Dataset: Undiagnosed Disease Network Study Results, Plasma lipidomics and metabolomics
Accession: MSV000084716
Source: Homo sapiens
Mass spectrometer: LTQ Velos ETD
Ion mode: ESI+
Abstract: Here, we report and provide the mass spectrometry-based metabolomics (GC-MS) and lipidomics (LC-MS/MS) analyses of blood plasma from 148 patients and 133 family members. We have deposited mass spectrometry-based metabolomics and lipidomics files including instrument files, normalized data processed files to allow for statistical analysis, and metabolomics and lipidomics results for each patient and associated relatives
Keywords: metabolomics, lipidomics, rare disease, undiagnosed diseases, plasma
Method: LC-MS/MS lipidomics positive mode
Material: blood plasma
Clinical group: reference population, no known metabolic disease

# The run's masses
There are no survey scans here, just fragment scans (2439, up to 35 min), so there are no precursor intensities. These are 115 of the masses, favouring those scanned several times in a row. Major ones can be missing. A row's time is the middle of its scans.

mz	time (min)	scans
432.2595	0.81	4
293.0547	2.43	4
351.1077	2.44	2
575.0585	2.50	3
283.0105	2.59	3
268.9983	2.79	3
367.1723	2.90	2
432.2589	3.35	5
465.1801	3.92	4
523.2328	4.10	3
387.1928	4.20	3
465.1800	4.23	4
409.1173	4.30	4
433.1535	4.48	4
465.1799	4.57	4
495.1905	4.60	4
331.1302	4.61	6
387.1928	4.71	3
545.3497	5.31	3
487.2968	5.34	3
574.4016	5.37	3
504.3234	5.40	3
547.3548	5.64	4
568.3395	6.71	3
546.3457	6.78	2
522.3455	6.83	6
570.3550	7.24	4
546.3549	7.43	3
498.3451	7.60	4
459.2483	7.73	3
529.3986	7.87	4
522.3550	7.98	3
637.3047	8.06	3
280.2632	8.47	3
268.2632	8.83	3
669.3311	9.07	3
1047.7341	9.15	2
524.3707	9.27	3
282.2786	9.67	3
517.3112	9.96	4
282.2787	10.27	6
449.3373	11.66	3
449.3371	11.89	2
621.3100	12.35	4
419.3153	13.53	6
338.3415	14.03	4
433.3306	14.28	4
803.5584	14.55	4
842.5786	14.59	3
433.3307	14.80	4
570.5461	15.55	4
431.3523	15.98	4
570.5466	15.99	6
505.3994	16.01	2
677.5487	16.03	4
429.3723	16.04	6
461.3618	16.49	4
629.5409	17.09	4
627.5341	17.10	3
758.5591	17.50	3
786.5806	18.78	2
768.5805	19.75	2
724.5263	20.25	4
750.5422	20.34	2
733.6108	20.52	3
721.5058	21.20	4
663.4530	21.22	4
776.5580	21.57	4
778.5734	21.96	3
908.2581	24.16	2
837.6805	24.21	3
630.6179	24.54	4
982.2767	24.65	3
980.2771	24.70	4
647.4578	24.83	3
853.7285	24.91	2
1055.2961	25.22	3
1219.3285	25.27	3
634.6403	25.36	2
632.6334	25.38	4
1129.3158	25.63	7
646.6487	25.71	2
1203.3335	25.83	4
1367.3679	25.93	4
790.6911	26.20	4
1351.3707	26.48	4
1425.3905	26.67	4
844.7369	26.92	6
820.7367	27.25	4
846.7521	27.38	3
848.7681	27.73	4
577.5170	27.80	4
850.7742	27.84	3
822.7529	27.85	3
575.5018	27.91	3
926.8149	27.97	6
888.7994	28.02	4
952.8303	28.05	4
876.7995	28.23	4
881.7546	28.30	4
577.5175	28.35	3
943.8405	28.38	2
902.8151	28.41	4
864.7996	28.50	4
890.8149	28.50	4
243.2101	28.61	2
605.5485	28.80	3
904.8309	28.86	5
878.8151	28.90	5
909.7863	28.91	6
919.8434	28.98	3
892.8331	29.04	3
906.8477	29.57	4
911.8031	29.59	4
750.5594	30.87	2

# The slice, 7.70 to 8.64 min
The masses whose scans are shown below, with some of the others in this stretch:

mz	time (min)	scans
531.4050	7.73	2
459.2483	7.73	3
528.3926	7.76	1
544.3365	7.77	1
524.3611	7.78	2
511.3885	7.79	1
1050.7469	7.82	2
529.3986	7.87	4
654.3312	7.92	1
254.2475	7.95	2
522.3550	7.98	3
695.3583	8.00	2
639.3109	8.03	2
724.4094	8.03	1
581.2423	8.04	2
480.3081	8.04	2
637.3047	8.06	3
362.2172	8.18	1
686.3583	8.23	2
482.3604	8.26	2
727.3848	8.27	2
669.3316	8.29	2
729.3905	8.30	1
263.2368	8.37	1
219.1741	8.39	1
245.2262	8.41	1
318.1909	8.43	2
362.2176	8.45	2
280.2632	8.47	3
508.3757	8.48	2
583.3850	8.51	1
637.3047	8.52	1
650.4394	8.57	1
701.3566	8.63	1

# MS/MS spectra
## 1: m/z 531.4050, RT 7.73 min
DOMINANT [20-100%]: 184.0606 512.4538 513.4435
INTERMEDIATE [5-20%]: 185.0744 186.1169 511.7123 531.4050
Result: Tentative composition C33H55O5+. A better scan would help confirm this. Some main peaks are unassigned, so the spectrum may be mixed.

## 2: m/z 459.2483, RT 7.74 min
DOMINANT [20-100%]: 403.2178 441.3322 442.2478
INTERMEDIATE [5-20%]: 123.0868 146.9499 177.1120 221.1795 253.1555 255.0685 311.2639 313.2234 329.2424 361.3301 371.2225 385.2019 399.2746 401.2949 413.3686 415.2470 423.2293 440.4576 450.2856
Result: Tentative composition C21H41NaO7P+. A better scan would help confirm this.

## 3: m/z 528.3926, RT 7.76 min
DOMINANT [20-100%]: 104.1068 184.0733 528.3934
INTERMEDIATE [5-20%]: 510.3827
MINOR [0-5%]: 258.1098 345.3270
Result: Precursor loses H2O to 510.3827. Small ions: 104.1068 C5H14NO+. Often a marker: 104.1068 (choline); isomers are possible. No formula scored well. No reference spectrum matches.

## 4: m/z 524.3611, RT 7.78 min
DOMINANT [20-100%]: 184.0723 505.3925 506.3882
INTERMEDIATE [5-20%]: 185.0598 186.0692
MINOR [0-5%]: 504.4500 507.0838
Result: Ion formula C26H53NO7P+; adduct and structure open. What was isolated is the M+2 isotope of that ion.

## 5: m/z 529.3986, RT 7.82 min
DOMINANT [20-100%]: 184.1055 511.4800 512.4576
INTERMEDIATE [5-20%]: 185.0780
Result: Tentative composition C32H53N2O4+. A better scan would help confirm this. Some main peaks are unassigned, so the spectrum may be mixed.

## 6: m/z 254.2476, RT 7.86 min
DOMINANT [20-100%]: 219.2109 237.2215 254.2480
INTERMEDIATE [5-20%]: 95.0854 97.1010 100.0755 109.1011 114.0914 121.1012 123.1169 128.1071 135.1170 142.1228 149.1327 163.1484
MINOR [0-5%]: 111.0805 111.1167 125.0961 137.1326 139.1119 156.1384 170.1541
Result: C16H32NO+; most likely C16H31NO as [M+H]+. No structure assigned. Class: Fatty Acyls.
Annotated peaks: 95.0854 C7H11+ | 97.1010 C7H13+ | 100.0755 C5H10NO+ | 109.1011 C8H13+ | 111.0805 C7H11O+ | 111.1167 C8H15+ | 114.0914 C6H12NO+ | 121.1012 C9H13+ | 123.1169 C9H15+ | 125.0961 C8H13O+ | 128.1071 C7H14NO+ | 135.1170 C10H15+ | 137.1326 C10H17+ | 139.1119 C9H15O+ | 142.1228 C8H16NO+ | 156.1384 C9H18NO+ (C7H14 lost) | 170.1541 C10H20NO+ (C6H12 lost) | 219.2109 C16H27+ (H2O + NH3 lost) | 237.2215 C16H29O+ (NH3 lost) | 254.2480 C16H32NO+ precursor

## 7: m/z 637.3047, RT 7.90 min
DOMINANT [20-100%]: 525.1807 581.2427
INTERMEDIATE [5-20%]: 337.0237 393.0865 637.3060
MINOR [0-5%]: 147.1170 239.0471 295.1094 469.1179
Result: Tentative composition C33H51O8P2+. Another ion of the same compound would help confirm this.
Annotated peaks: 337.0237 C11H15O8P2+ | 393.0865 C15H23O8P2+ | 469.1179 C21H27O8P2+ | 525.1807 C25H35O8P2+ | 581.2427 C29H43O8P2+ (C4H8 lost) | 637.3060 C33H51O8P2+ precursor

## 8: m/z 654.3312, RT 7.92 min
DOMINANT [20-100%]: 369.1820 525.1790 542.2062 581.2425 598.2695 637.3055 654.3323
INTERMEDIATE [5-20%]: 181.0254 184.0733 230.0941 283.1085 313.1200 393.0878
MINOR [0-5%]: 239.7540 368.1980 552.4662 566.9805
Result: Tentative composition C33H54NO8P2+. A better scan would help confirm this.
Annotated peaks: 181.0254 C5H10O5P+ | 184.0733 C5H15NO4P+ | 230.0941 C10H17NO3P+ | 283.1085 C14H20O4P+ | 313.1200 C15H22O5P+ | 369.1820 C19H30O5P+ | 393.0878 C15H23O8P2+ | 525.1790 C25H35O8P2+ | 542.2062 C25H38NO8P2+ | 581.2425 C29H43O8P2+ (C4H11N lost) | 598.2695 C29H46NO8P2+ (C4H8 lost) | 637.3055 C33H51O8P2+ (NH3 lost) | 654.3323 C33H54NO8P2+ precursor

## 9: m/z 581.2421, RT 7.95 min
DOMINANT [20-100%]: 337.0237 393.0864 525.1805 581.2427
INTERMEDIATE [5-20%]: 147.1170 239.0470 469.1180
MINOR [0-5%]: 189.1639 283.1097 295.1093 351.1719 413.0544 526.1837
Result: Precursor loses C4H8 to 525.1805. Small ions: 147.1170 C11H15+. Formula candidates: C29H43O8P2+, score 0.15. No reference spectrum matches.

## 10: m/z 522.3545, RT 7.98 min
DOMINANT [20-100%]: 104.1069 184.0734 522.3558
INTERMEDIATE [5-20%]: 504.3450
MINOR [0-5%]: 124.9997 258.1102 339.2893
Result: Lipid: LPC 18:1 (C26H52NO7P, [M+H]+). Double-bond position and branching are not determined.
Annotated peaks: 104.1069 C5H14NO+ | 184.0734 C5H15NO4P+ | 504.3450 C26H51NO6P+ (H2O lost) | 522.3558 C26H53NO7P+ precursor

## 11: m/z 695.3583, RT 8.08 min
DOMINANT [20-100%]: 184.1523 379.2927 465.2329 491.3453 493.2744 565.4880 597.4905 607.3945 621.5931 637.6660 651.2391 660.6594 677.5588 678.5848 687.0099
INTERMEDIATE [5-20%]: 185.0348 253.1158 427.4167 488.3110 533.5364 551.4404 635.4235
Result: Tentative composition C35H57N2O8P2+. Another ion of the same compound would help confirm this. Some main peaks are unassigned, so the spectrum may be mixed.

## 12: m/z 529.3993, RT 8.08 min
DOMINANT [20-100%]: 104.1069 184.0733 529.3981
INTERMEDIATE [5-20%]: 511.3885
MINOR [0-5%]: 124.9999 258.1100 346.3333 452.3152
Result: Level 4: C32H53N2O4+.
Annotated peaks: 104.1069 C5H14NO+ | 511.3885 C32H51N2O3+ (H2O lost) | 529.3981 C32H53N2O4+ precursor

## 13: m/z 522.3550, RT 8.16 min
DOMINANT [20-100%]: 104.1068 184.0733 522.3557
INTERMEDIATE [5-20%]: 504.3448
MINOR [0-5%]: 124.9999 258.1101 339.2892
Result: LPC 18:1, C26H52NO7P, [M+H]+; lysophosphatidylcholine by its class-specific fragments.
Annotated peaks: 104.1068 C5H14NO+ | 184.0733 C5H15NO4P+ | 504.3448 C26H51NO6P+ (H2O lost) | 522.3557 C26H53NO7P+ precursor

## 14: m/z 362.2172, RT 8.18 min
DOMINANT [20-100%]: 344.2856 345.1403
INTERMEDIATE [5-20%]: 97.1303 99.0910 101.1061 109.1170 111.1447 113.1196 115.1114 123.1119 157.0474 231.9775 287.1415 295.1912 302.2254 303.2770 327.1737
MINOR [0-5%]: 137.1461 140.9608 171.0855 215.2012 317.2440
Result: Ion formula C17H32NO7+; adduct and structure open. A better scan would help confirm this.

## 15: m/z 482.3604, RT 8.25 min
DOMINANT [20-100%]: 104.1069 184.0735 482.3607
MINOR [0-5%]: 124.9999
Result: Likely the lipid LPC O-16:0 (C24H52NO6P, [M+H]+).
Annotated peaks: 104.1069 C5H14NO+ | 184.0735 C5H15NO4P+ | 482.3607 C24H53NO6P+ precursor

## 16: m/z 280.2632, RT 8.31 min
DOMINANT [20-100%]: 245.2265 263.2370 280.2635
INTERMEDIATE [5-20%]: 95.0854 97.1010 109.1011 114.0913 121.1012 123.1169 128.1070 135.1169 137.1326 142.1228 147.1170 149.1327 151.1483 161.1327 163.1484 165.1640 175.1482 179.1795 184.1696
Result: Ion formula C18H34NO+; adduct and structure open.
Annotated peaks: 95.0854 C7H11+ | 97.1010 C7H13+ | 109.1011 C8H13+ | 114.0913 C6H12NO+ | 121.1012 C9H13+ | 123.1169 C9H15+ | 128.1070 C7H14NO+ | 135.1169 C10H15+ | 137.1326 C10H17+ | 142.1228 C8H16NO+ | 147.1170 C11H15+ | 149.1327 C11H17+ | 151.1483 C11H19+ | 163.1484 C12H19+ | 165.1640 C12H21+ | 179.1795 C13H23+ | 184.1696 C11H22NO+ (C7H12 lost) | 245.2265 C18H29+ (H2O + NH3 lost) | 263.2370 C18H31O+ (NH3 lost) | 280.2635 C18H34NO+ precursor

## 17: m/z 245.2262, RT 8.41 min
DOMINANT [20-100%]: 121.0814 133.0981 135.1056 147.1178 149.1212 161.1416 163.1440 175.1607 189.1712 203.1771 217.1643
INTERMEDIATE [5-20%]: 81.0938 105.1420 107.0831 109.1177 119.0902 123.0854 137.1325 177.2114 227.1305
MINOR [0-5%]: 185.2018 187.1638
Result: Ion formula C18H29+; adduct and structure open. Another ion of the same compound would help confirm this. Some main peaks are unassigned, so the spectrum may be mixed.

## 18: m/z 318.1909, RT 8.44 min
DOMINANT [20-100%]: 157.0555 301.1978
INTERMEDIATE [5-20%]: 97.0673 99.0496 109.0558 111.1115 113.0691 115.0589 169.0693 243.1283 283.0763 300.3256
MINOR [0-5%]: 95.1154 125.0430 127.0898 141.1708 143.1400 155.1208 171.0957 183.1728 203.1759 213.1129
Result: Ion formula C15H28NO6+; adduct and structure open. A better scan would help confirm this. Some main peaks are unassigned, so the spectrum may be mixed.

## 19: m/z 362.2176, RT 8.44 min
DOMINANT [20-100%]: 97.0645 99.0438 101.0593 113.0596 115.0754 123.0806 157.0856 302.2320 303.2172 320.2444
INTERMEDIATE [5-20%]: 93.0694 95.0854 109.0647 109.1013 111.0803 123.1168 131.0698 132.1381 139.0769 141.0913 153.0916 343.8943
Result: Ion formula C17H32NO7+; adduct and structure open.
Annotated peaks: 93.0694 C7H9+ | 95.0854 C7H11+ | 97.0645 C6H9O+ | 99.0438 C5H7O2+ | 101.0593 C5H9O2+ | 109.0647 C7H9O+ | 109.1013 C8H13+ | 111.0803 C7H11O+ | 113.0596 C6H9O2+ | 115.0754 C6H11O2+ | 123.0806 C8H11O+ | 123.1168 C9H15+ | 131.0698 C6H11O3+ | 141.0913 C8H13O2+ | 153.0916 C9H13O2+ | 157.0856 C8H13O3+ | 303.2172 C16H31O5+ (CHNO2 lost)

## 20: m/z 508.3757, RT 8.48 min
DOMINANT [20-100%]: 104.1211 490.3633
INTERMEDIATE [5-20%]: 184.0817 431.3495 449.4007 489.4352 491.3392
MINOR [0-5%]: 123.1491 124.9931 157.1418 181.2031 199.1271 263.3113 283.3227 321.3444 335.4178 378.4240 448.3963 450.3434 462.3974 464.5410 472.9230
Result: Tentative composition C26H55NO6P+.

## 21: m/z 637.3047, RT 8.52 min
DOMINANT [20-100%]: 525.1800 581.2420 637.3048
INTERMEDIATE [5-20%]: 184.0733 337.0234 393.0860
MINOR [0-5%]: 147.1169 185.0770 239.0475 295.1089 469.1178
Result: Precursor loses C4H8 to 581.2420. Formula candidates: C28H46N4NaO11+, score 0.12. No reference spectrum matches.

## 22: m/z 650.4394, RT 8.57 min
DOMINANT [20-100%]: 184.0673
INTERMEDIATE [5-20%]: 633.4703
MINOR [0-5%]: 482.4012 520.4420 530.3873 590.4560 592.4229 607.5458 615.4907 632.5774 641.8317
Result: Tentative composition C33H65NO9P+. A better scan would help confirm this.

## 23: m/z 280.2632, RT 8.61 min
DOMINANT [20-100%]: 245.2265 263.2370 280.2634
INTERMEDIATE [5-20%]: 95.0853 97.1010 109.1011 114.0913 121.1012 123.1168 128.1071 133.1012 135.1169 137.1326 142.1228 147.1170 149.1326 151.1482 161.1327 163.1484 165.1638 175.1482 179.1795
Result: Ion formula C18H34NO+; adduct and structure open. Class: Fatty Acyls.
Annotated peaks: 95.0853 C7H11+ | 97.1010 C7H13+ | 109.1011 C8H13+ | 114.0913 C6H12NO+ | 121.1012 C9H13+ | 123.1168 C9H15+ | 128.1071 C7H14NO+ | 133.1012 C10H13+ | 135.1169 C10H15+ | 137.1326 C10H17+ | 142.1228 C8H16NO+ | 147.1170 C11H15+ | 149.1326 C11H17+ | 151.1482 C11H19+ | 163.1484 C12H19+ | 165.1638 C12H21+ | 179.1795 C13H23+ | 245.2265 C18H29+ (H2O + NH3 lost) | 263.2370 C18H31O+ (NH3 lost) | 280.2634 C18H34NO+ precursor

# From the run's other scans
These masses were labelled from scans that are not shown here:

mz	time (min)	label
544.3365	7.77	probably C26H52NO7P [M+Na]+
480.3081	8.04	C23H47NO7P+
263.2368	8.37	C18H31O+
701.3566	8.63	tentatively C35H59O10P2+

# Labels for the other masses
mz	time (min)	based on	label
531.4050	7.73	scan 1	tentatively C33H55O5+ (the spectrum may be mixed)
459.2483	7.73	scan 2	tentatively C21H41NaO7P+
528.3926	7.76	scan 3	unassigned
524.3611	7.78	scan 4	perhaps an isotope peak of C26H53NO7P+
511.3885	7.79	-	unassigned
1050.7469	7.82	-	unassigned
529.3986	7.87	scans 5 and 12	tentatively C32H53N2O4+ (the spectrum may be mixed)
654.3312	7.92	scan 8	tentatively C33H54NO8P2+
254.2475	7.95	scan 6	probably C16H31NO [M+H]+
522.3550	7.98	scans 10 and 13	LPC 18:1, C26H52NO7P [M+H]+
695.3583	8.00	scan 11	tentatively C35H57N2O8P2+ (the spectrum may be mixed)
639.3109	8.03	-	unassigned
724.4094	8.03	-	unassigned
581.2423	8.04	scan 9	unassigned
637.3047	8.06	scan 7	tentatively C33H51O8P2+
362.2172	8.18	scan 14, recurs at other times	probably C17H32NO7+ (perhaps background, or a peak's tail)
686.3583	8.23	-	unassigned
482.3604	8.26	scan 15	likely LPC O-16:0, C24H52NO6P [M+H]+
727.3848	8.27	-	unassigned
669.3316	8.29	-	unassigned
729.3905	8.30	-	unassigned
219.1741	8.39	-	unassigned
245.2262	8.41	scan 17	probably C18H29+ (the spectrum may be mixed)
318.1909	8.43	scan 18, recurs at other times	probably C15H28NO6+ (the spectrum may be mixed) (perhaps background, or a peak's tail)
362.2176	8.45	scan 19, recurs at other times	C17H32NO7+ (perhaps background, or a peak's tail)
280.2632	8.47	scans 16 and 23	C18H34NO+
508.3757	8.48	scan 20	tentatively C26H55NO6P+
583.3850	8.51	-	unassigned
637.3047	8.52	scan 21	unassigned
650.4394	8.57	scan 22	tentatively C33H65NO9P+